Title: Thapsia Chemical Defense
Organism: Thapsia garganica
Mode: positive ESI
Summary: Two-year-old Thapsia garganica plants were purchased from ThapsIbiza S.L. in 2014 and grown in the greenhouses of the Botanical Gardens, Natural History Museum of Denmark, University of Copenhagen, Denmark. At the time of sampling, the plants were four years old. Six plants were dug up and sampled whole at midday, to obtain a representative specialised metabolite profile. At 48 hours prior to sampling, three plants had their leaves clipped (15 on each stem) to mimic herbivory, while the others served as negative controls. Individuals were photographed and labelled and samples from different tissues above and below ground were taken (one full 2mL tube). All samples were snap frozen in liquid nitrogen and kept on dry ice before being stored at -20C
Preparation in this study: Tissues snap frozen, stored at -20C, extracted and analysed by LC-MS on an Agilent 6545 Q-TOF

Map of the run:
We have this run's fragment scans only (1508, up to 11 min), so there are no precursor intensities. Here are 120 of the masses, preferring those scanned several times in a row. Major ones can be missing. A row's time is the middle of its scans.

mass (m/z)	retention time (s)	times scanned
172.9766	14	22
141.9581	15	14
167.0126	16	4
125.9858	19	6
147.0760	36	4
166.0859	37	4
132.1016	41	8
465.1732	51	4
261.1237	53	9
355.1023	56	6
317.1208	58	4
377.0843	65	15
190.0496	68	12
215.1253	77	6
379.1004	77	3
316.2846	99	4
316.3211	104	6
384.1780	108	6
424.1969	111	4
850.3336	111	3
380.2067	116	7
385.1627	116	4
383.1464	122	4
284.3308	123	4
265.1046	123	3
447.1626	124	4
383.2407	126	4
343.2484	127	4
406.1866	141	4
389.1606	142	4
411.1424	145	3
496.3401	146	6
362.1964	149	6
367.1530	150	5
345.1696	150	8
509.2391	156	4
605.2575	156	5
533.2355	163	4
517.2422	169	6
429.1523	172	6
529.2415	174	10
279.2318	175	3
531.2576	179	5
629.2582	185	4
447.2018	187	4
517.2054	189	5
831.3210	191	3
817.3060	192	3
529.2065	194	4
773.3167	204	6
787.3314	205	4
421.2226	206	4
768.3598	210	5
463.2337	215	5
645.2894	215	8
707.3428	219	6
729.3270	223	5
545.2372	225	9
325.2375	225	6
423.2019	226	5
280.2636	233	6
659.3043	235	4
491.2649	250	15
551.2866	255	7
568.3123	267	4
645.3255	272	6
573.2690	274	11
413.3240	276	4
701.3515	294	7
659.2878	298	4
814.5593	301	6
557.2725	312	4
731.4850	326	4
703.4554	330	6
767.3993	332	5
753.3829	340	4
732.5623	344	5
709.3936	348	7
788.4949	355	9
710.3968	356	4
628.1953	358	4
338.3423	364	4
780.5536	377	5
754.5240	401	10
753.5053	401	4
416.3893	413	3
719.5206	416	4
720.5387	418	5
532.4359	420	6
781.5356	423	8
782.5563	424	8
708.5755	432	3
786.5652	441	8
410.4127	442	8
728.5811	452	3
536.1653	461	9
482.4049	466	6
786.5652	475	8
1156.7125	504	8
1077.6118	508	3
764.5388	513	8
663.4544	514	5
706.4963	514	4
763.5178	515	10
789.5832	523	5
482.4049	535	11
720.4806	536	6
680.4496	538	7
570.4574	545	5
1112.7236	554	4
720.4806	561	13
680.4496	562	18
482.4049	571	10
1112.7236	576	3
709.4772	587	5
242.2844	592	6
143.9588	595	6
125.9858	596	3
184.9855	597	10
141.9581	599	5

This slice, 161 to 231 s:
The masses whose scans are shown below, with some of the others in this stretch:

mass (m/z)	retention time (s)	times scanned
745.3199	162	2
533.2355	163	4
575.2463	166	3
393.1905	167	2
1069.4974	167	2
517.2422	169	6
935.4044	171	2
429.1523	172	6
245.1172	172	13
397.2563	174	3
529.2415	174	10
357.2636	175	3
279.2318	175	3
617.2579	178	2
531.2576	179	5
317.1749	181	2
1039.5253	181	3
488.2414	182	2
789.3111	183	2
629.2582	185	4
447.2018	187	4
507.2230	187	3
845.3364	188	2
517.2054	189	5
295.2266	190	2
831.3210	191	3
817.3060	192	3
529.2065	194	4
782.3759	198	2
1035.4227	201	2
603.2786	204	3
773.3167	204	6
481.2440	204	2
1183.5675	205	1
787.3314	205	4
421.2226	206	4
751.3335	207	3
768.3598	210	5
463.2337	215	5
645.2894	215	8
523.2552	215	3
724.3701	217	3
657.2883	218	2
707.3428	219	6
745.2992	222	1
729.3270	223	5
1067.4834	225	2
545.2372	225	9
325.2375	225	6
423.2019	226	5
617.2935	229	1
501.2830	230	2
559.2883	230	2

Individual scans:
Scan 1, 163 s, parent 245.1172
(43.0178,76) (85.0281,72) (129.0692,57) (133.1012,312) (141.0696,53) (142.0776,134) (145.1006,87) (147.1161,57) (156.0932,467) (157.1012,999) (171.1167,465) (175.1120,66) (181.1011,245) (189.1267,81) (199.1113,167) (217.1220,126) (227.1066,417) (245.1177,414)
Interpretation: The ion is C15H17O3+. (p = 1.00).
Annotated peaks: 245.1177: C15H17O3+ (precursor) | 227.1066: C15H15O2+ | 217.1220: C14H17O2+ | 199.1113: C14H15O+ | 189.1267: C13H17O+ | 181.1011: C14H13+ | 175.1120: C12H15O+ | 171.1167: C13H15+ | 157.1012: C12H13+ | 156.0932: C12H12+• | 147.1161: C11H15+ | 145.1006: C11H13+ | 142.0776: C11H10+• | 141.0696: C11H9+ | 133.1012: C10H13+ | 129.0692: C10H9+ | 85.0281: C4H5O2+ | 43.0178: C2H3O+

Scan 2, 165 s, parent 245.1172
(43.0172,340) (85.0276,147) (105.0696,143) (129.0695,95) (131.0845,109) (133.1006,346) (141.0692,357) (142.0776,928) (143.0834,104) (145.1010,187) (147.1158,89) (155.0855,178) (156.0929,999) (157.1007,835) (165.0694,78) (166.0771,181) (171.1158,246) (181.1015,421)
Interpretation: The ion is C15H17O3+. (p = 1.00).
Annotated peaks: 181.1015: C14H13+ | 171.1158: C13H15+ | 166.0771: C13H10+• | 165.0694: C13H9+ | 157.1007: C12H13+ | 156.0929: C12H12+• | 155.0855: C12H11+ | 147.1158: C11H15+ | 145.1010: C11H13+ | 142.0776: C11H10+• | 141.0692: C11H9+ | 133.1006: C10H13+ | 131.0845: C10H11+ | 129.0695: C10H9+ | 105.0696: C8H9+ | 85.0276: C4H5O2+ | 43.0172: C2H3O+

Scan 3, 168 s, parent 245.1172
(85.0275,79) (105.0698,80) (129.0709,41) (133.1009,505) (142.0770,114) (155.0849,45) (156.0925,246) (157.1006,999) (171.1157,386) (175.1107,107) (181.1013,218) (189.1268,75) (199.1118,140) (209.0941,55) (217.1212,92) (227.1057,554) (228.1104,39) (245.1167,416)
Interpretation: The ion is C15H17O3+. (p = 1.00).
Annotated peaks: 245.1167: C15H17O3+ (precursor) | 227.1057: C15H15O2+ | 217.1212: C14H17O2+ | 199.1118: C14H15O+ | 189.1268: C13H17O+ | 181.1013: C14H13+ | 175.1107: C12H15O+ | 171.1157: C13H15+ | 157.1006: C12H13+ | 156.0925: C12H12+• | 155.0849: C12H11+ | 142.0770: C11H10+• | 133.1009: C10H13+ | 105.0698: C8H9+ | 85.0275: C4H5O2+

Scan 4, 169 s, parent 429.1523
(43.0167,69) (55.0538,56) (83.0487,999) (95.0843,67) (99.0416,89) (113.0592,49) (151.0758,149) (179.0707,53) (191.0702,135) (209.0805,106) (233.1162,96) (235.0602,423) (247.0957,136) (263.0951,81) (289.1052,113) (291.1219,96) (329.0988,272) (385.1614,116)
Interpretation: C21H26NaO8+; most likely C21H26O8 as [M+Na]+. No structure assigned. (p = 0.77).
Annotated peaks: 385.1614: C20H26NaO6+ | 329.0988: C16H18NaO6+ | 291.1219: C16H19O5+ | 247.0957: C14H15O4+ | 235.0602: C12H11O5+ | 233.1162: C14H17O3+ | 209.0805: C11H13O4+ | 191.0702: C11H11O3+ | 179.0707: C10H11O3+ | 151.0758: C9H11O2+ | 113.0592: C6H9O2+ | 99.0416: C3H8NaO2+ | 95.0843: C7H11+ | 83.0487: C5H7O+ | 55.0538: C4H7+ | 43.0167: C2H3O+

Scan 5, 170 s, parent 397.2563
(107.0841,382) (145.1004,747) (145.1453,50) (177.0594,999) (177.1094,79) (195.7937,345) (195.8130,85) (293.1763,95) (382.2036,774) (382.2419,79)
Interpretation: Best ion formula, uncertain: C22H37O6+. This scan alone may not settle the call. Some main peaks are unassigned, so the spectrum may be mixed.

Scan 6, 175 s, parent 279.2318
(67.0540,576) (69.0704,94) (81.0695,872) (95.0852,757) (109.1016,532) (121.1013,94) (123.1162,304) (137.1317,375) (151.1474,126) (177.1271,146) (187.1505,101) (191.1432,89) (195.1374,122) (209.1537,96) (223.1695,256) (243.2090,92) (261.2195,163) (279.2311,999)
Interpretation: The ion is C18H31O2+. (p = 1.00). Class: Fatty Acyls.
Annotated peaks: 279.2311: C18H31O2+ (precursor) | 261.2195: C18H29O+ | 243.2090: C18H27+ | 223.1695: C14H23O2+ | 209.1537: C13H21O2+ | 195.1374: C12H19O2+ | 191.1432: C13H19O+ | 177.1271: C12H17O+ | 151.1474: C11H19+ | 137.1317: C10H17+ | 123.1162: C9H15+ | 121.1013: C9H13+ | 109.1016: C8H13+ | 95.0852: C7H11+ | 81.0695: C6H9+ | 69.0704: C5H9+ | 67.0540: C5H7+

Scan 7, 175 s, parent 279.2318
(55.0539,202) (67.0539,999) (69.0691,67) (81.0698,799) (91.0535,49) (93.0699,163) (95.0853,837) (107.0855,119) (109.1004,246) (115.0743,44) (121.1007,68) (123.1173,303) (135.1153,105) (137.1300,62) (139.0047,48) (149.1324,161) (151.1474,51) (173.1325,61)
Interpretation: The ion is C18H31O2+. (p = 1.00).
Annotated peaks: 151.1474: C11H19+ | 149.1324: C11H17+ | 123.1173: C9H15+ | 121.1007: C9H13+ | 115.0743: C6H11O2+ | 109.1004: C8H13+ | 107.0855: C8H11+ | 95.0853: C7H11+ | 93.0699: C7H9+ | 91.0535: C7H7+ | 81.0698: C6H9+ | 69.0691: C5H9+ | 67.0539: C5H7+ | 55.0539: C4H7+

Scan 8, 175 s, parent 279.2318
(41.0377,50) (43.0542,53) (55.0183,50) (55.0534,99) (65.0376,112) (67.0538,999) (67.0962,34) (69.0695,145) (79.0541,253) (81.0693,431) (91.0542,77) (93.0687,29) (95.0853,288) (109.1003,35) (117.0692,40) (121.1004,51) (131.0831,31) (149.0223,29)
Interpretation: Lipid FA 18:3 (C18H30O2, [M+H]+), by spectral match.
Annotated peaks: 109.1003: C8H13+ | 95.0853: C7H11+ | 93.0687: C7H9+ | 81.0693: C6H9+ | 79.0541: C6H7+ | 69.0695: C5H9+ | 67.0538: C5H7+ | 65.0376: C5H5+ | 55.0534: C4H7+

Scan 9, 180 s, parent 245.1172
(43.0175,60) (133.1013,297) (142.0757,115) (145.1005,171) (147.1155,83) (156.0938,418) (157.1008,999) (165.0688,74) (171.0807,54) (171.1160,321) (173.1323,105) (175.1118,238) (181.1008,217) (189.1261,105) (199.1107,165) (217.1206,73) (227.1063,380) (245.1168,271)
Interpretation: The ion is C15H17O3+. (p = 1.00).
Annotated peaks: 245.1168: C15H17O3+ (precursor) | 227.1063: C15H15O2+ | 217.1206: C14H17O2+ | 199.1107: C14H15O+ | 189.1261: C13H17O+ | 181.1008: C14H13+ | 175.1118: C12H15O+ | 173.1323: C13H17+ | 171.1160: C13H15+ | 171.0807: C12H11O+ | 165.0688: C13H9+ | 157.1008: C12H13+ | 156.0938: C12H12+• | 147.1155: C11H15+ | 145.1005: C11H13+ | 133.1013: C10H13+ | 43.0175: C2H3O+

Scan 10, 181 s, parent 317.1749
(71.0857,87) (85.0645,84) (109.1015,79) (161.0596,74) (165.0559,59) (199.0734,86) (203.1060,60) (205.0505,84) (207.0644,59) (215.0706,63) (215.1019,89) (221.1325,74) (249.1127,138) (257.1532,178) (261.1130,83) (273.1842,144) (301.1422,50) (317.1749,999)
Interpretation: C19H25O4+; most likely C19H24O4 as [M+H]+. No structure assigned. (p = 0.77).
Annotated peaks: 317.1749: C19H25O4+ (precursor) | 301.1422: C18H21O4+ | 273.1842: C18H25O2+ | 261.1130: C15H17O4+ | 257.1532: C17H21O2+ | 249.1127: C14H17O4+ | 221.1325: C17H17+ | 215.0706: C13H11O3+ | 207.0644: C11H11O4+ | 203.1060: C13H15O2+ | 161.0596: C10H9O2+ | 109.1015: C8H13+ | 85.0645: C5H9O+ | 71.0857: C5H11+

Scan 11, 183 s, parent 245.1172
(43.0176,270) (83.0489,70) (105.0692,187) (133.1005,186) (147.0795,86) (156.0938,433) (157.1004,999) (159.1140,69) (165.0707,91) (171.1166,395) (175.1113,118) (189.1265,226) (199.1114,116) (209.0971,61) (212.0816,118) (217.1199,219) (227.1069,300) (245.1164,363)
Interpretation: The ion is C15H17O3+. (p = 1.00).
Annotated peaks: 245.1164: C15H17O3+ (precursor) | 227.1069: C15H15O2+ | 212.0816: C14H12O2+• | 199.1114: C14H15O+ | 189.1265: C13H17O+ | 175.1113: C12H15O+ | 171.1166: C13H15+ | 157.1004: C12H13+ | 156.0938: C12H12+• | 147.0795: C10H11O+ | 133.1005: C10H13+ | 105.0692: C8H9+ | 83.0489: C5H7O+ | 43.0176: C2H3O+

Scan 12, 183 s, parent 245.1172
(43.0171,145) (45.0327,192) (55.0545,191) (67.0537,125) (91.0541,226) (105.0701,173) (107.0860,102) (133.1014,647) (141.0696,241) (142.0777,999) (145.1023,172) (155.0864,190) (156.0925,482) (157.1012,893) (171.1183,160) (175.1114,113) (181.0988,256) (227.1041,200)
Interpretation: The ion is C15H17O3+. (p = 1.00).
Annotated peaks: 175.1114: C12H15O+ | 157.1012: C12H13+ | 156.0925: C12H12+• | 142.0777: C11H10+• | 141.0696: C11H9+ | 133.1014: C10H13+ | 107.0860: C8H11+ | 105.0701: C8H9+ | 91.0541: C7H7+ | 67.0537: C5H7+ | 55.0545: C4H7+ | 45.0327: C2H5O+ | 43.0171: C2H3O+

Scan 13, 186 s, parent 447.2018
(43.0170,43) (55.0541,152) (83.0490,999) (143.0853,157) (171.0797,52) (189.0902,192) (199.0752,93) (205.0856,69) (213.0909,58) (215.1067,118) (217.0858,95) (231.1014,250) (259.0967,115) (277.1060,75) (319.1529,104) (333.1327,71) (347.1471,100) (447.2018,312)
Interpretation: Best ion formula, uncertain: C24H31O8+. (p = 0.81).
Annotated peaks: 447.2018: C24H31O8+ (precursor) | 347.1471: C19H23O6+ | 333.1327: C18H21O6+ | 319.1529: C18H23O5+ | 277.1060: C15H17O5+ | 259.0967: C15H15O4+ | 231.1014: C14H15O3+ | 217.0858: C13H13O3+ | 215.1067: C14H15O2+ | 213.0909: C14H13O2+ | 205.0856: C12H13O3+ | 199.0752: C13H11O2+ | 189.0902: C12H13O2+ | 171.0797: C12H11O+ | 143.0853: C11H11+ | 83.0490: C5H7O+ | 55.0541: C4H7+ | 43.0170: C2H3O+

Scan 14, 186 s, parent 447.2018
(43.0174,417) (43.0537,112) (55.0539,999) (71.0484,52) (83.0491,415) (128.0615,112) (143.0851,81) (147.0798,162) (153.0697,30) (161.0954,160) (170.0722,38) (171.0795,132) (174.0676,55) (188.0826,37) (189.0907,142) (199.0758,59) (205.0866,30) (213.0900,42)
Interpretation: C24H31O8+; most likely C24H30O8 as [M+H]+. No structure assigned. (p = 0.94).
Annotated peaks: 213.0900: C14H13O2+ | 199.0758: C13H11O2+ | 189.0907: C12H13O2+ | 171.0795: C12H11O+ | 161.0954: C11H13O+ | 147.0798: C10H11O+ | 143.0851: C11H11+ | 128.0615: C10H8+• | 83.0491: C5H7O+ | 71.0484: C4H7O+ | 55.0539: C4H7+ | 43.0537: C3H7+ | 43.0174: C2H3O+

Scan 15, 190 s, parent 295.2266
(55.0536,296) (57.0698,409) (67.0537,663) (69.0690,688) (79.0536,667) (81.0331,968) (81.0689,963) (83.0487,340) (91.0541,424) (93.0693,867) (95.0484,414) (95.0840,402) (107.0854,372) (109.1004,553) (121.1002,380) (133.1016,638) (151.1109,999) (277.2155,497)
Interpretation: Tentatively the lipid FA 18:3;O (C18H30O3, [M+H]+). (p = 0.54).
Annotated peaks: 277.2155: C18H29O2+ | 151.1109: C10H15O+ | 133.1016: C10H13+ | 121.1002: C9H13+ | 109.1004: C8H13+ | 107.0854: C8H11+ | 95.0484: C6H7O+ | 93.0693: C7H9+ | 91.0541: C7H7+ | 83.0487: C5H7O+ | 81.0689: C6H9+ | 81.0331: C5H5O+ | 79.0536: C6H7+ | 69.0690: C5H9+ | 67.0537: C5H7+ | 57.0698: C4H9+ | 55.0536: C4H7+

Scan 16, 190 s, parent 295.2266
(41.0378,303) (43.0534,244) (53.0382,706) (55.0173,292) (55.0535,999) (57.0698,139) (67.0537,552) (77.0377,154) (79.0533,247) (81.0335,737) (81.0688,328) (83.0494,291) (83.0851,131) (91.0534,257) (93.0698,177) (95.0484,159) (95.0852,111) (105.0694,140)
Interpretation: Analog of 10-Gingerol (CCCCCCCCCC(O)CC(=O)CCc1ccc(O)c(OC)c1); mass difference -56.0262, -C3H4O. Ion C18H31O3+, neutral C18H30O3. The formula is firmer than the structure.
Annotated peaks: 105.0694: C8H9+ | 95.0852: C7H11+ | 95.0484: C6H7O+ | 93.0698: C7H9+ | 91.0534: C7H7+ | 83.0851: C6H11+ | 83.0494: C5H7O+ | 81.0688: C6H9+ | 81.0335: C5H5O+ | 79.0533: C6H7+ | 67.0537: C5H7+ | 57.0698: C4H9+ | 55.0535: C4H7+ | 55.0173: C3H3O+ | 53.0382: C4H5+ | 41.0378: C3H5+

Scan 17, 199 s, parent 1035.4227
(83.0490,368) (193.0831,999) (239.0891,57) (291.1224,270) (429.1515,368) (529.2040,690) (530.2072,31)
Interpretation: The ion is C52H68NaO20+. (p = 0.93).
Annotated peaks: 291.1224: C16H19O5+ | 193.0831: C9H14NaO3+ | 83.0490: C5H7O+

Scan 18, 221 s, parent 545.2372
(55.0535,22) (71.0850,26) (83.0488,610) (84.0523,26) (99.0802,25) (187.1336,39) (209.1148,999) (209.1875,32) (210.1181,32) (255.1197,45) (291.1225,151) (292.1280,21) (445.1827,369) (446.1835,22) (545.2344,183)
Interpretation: Likely Neohelmanthicin C, CC=C(C)C(=O)OC(c1cc(OC)c2c(c1)OCO2)C(C)OC(=O)C(C)(O)C(C)OC(=O)CCCCC (C27H38O10, [M+Na]+). (p = 0.73).
Candidates for C27H38O10 [M+Na]+, with the chance of each: 73% Neohelmanthicin C, CC=C(C)C(=O)OC(c1cc(OC)c2c(c1)OCO2)C(C)OC(=O)C(C)(O)C(C)OC(=O)CCCCC | 27% not listed
Annotated peaks: 545.2344: C27H38NaO10+ (precursor) | 291.1225: C16H19O5+ (*C(C)C(OC(=O)C(C)=CC)c1cc(OC)c2c(c1)OCO2) | 255.1197: C11H20NaO5+ | 209.1148: C10H18NaO3+ | 83.0488: C5H7O+ (*C(=O)C(C)=CC)

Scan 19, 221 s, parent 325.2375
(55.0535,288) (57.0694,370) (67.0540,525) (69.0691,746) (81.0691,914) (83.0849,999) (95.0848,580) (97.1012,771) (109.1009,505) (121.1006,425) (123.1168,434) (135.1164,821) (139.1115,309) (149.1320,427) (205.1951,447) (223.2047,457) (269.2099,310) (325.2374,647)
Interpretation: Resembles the [M+H-H2O]+ spectrum of MG 16:1 (m/z 311.2581); the precursor differs by +O -H2. Ion formula C19H33O4+. Reads as CH2 oxidized to a carbonyl. The formula is firmer than the structure.
Annotated peaks: 325.2374: C19H33O4+ (precursor) | 149.1320: C11H17+ | 139.1115: C9H15O+ | 135.1164: C10H15+ | 123.1168: C9H15+ | 121.1006: C9H13+ | 109.1009: C8H13+ | 97.1012: C7H13+ | 95.0848: C7H11+ | 83.0849: C6H11+ | 81.0691: C6H9+ | 69.0691: C5H9+ | 67.0540: C5H7+ | 57.0694: C4H9+ | 55.0535: C4H7+

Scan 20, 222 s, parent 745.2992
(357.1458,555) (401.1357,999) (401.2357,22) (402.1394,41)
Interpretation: Candidate ion formulas, none certain: C43H46NaO10+ 0.18.

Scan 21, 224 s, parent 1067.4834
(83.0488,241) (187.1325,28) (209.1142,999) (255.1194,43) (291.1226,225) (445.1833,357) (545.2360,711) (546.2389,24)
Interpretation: Elutes with scan 18, and together they fit one molecule, C27H38O10, as [M+Na]+ there and [2M+Na]+ here. That would make the ion C54H76NaO20+.
Annotated peaks: 291.1226: C16H19O5+ | 255.1194: C11H20NaO5+ | 209.1142: C10H18NaO3+ | 83.0488: C5H7O+

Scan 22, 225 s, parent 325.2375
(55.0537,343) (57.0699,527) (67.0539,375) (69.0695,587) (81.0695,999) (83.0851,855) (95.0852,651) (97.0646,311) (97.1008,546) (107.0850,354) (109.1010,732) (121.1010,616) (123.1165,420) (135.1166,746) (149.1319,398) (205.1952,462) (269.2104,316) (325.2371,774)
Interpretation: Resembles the [M+H-H2O]+ spectrum of MG 16:1 (m/z 311.2581); the precursor differs by +O -H2. That gives C19H33O4+. Probably CH2 oxidized to a carbonyl; the site is not known. The link is tentative.
Annotated peaks: 325.2371: C19H33O4+ (precursor) | 149.1319: C11H17+ | 135.1166: C10H15+ | 123.1165: C9H15+ | 121.1010: C9H13+ | 109.1010: C8H13+ | 107.0850: C8H11+ | 97.1008: C7H13+ | 97.0646: C6H9O+ | 95.0852: C7H11+ | 83.0851: C6H11+ | 81.0695: C6H9+ | 69.0695: C5H9+ | 67.0539: C5H7+ | 57.0699: C4H9+ | 55.0537: C4H7+

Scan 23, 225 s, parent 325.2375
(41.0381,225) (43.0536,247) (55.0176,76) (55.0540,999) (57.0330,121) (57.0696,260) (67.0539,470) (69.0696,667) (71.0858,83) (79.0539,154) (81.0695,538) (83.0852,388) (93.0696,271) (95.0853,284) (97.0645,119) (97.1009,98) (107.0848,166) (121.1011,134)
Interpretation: The ion is C19H33O4+. (p = 0.99).
Annotated peaks: 121.1011: C9H13+ | 107.0848: C8H11+ | 97.1009: C7H13+ | 97.0645: C6H9O+ | 95.0853: C7H11+ | 93.0696: C7H9+ | 83.0852: C6H11+ | 81.0695: C6H9+ | 79.0539: C6H7+ | 71.0858: C5H11+ | 69.0696: C5H9+ | 67.0539: C5H7+ | 57.0696: C4H9+ | 57.0330: C3H5O+ | 55.0540: C4H7+ | 55.0176: C3H3O+ | 43.0536: C3H7+ | 41.0381: C3H5+

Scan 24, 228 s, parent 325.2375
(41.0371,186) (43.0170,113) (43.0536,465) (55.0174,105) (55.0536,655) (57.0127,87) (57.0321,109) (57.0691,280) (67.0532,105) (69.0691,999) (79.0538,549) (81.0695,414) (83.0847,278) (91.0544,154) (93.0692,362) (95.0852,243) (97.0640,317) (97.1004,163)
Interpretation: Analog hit: 10-Gingerol | CCCCCCCCCC(O)CC(=O)CCc1ccc(O)c(OC)c1 | [M+H]+ | delta -26.0157 | -C2H2. Ion C19H33O4+, neutral C19H32O4. The scaffold is a hypothesis.
Annotated peaks: 97.1004: C7H13+ | 97.0640: C6H9O+ | 95.0852: C7H11+ | 93.0692: C7H9+ | 91.0544: C7H7+ | 83.0847: C6H11+ | 81.0695: C6H9+ | 79.0538: C6H7+ | 69.0691: C5H9+ | 67.0532: C5H7+ | 57.0691: C4H9+ | 55.0536: C4H7+ | 55.0174: C3H3O+ | 43.0536: C3H7+

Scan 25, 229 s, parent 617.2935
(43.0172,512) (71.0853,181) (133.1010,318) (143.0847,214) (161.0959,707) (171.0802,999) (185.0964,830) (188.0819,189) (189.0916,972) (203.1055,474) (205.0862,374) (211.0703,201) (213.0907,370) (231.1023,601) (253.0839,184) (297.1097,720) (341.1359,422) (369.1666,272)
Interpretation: Best ion formula, uncertain: C31H46NaO11+. This scan alone may not settle the call. (p = 0.76).
Candidates for C31H46O11 [M+Na]+, with the chance of each: 12% COC1C(O)C(C)OC(OC2CC3CCC4C(CCC5(C)C(C6=CC(=O)OC6)CCC45O)C3(O)C(OC(C)=O)C2)C1O | 88% not listed
Annotated peaks: 231.1023: C14H15O3+ | 213.0907: C14H13O2+ | 205.0862: C12H13O3+ | 203.1055: C13H15O2+ | 189.0916: C12H13O2+ | 188.0819: C12H12O2+• | 185.0964: C13H13O+ | 171.0802: C12H11O+ | 161.0959: C11H13O+ | 143.0847: C11H11+ | 133.1010: C10H13+ | 71.0853: C5H11+ | 43.0172: C2H3O+

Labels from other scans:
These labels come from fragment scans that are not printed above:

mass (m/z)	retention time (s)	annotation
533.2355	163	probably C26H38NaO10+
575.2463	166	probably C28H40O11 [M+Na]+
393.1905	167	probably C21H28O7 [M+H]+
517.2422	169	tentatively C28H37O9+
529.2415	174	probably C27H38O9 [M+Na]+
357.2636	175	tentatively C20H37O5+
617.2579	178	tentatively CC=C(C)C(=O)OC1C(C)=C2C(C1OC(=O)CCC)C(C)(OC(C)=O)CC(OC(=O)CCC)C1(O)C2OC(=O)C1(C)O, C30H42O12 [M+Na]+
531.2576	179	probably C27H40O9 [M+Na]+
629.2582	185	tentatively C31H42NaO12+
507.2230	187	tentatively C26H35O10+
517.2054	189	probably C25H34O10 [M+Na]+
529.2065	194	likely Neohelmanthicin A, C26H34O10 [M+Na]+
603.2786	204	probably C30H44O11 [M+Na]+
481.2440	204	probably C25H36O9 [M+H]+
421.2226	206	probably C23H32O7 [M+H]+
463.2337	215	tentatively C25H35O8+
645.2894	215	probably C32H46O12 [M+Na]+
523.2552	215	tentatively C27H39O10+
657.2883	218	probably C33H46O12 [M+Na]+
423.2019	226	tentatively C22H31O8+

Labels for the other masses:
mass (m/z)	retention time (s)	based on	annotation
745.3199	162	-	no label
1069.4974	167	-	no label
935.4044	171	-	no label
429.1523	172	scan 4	probably C21H26O8 [M+Na]+
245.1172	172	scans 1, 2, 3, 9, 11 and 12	C15H17O3+
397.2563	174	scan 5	tentatively C22H37O6+ (the spectrum may be mixed)
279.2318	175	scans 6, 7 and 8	putatively FA 18:3, C18H30O2 [M+H]+
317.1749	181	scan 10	probably C19H24O4 [M+H]+
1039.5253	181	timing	probably [2M+Na]+ of the molecule that gives 531.2576 (C27H40O9)
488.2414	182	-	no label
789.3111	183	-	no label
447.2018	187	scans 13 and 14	probably C24H30O8 [M+H]+
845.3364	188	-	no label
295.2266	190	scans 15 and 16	tentatively FA 18:3;O, C18H30O3 [M+H]+
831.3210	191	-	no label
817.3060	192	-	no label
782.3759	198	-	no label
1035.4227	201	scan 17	C52H68NaO20+
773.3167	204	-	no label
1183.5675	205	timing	probably [2M+Na]+ of the molecule that gives 603.2786 (C30H44O11)
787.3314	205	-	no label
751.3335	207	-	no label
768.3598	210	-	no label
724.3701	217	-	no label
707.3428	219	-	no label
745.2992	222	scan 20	no label
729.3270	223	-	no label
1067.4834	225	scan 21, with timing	probably [2M+Na]+ of the molecule that gives 545.2372 (likely Neohelmanthicin C)
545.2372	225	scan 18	likely Neohelmanthicin C, C27H38O10 [M+Na]+
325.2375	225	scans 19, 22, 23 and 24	probably C19H32O4 [M+H]+
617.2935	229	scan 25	tentatively C31H46NaO11+
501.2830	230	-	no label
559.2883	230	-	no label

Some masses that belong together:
- At 179 s, 2 masses probably come from one molecule, C27H40O9: 531.2576 [M+Na]+ and 1039.5253 [2M+Na]+.
- At 204 s, 2 masses probably come from one molecule, C30H44O11: 603.2786 [M+Na]+ and 1183.5675 [2M+Na]+.
- At 225 s, 2 masses probably come from one molecule, likely Neohelmanthicin C (C27H38O10): 545.2372 [M+Na]+ and 1067.4834 [2M+Na]+.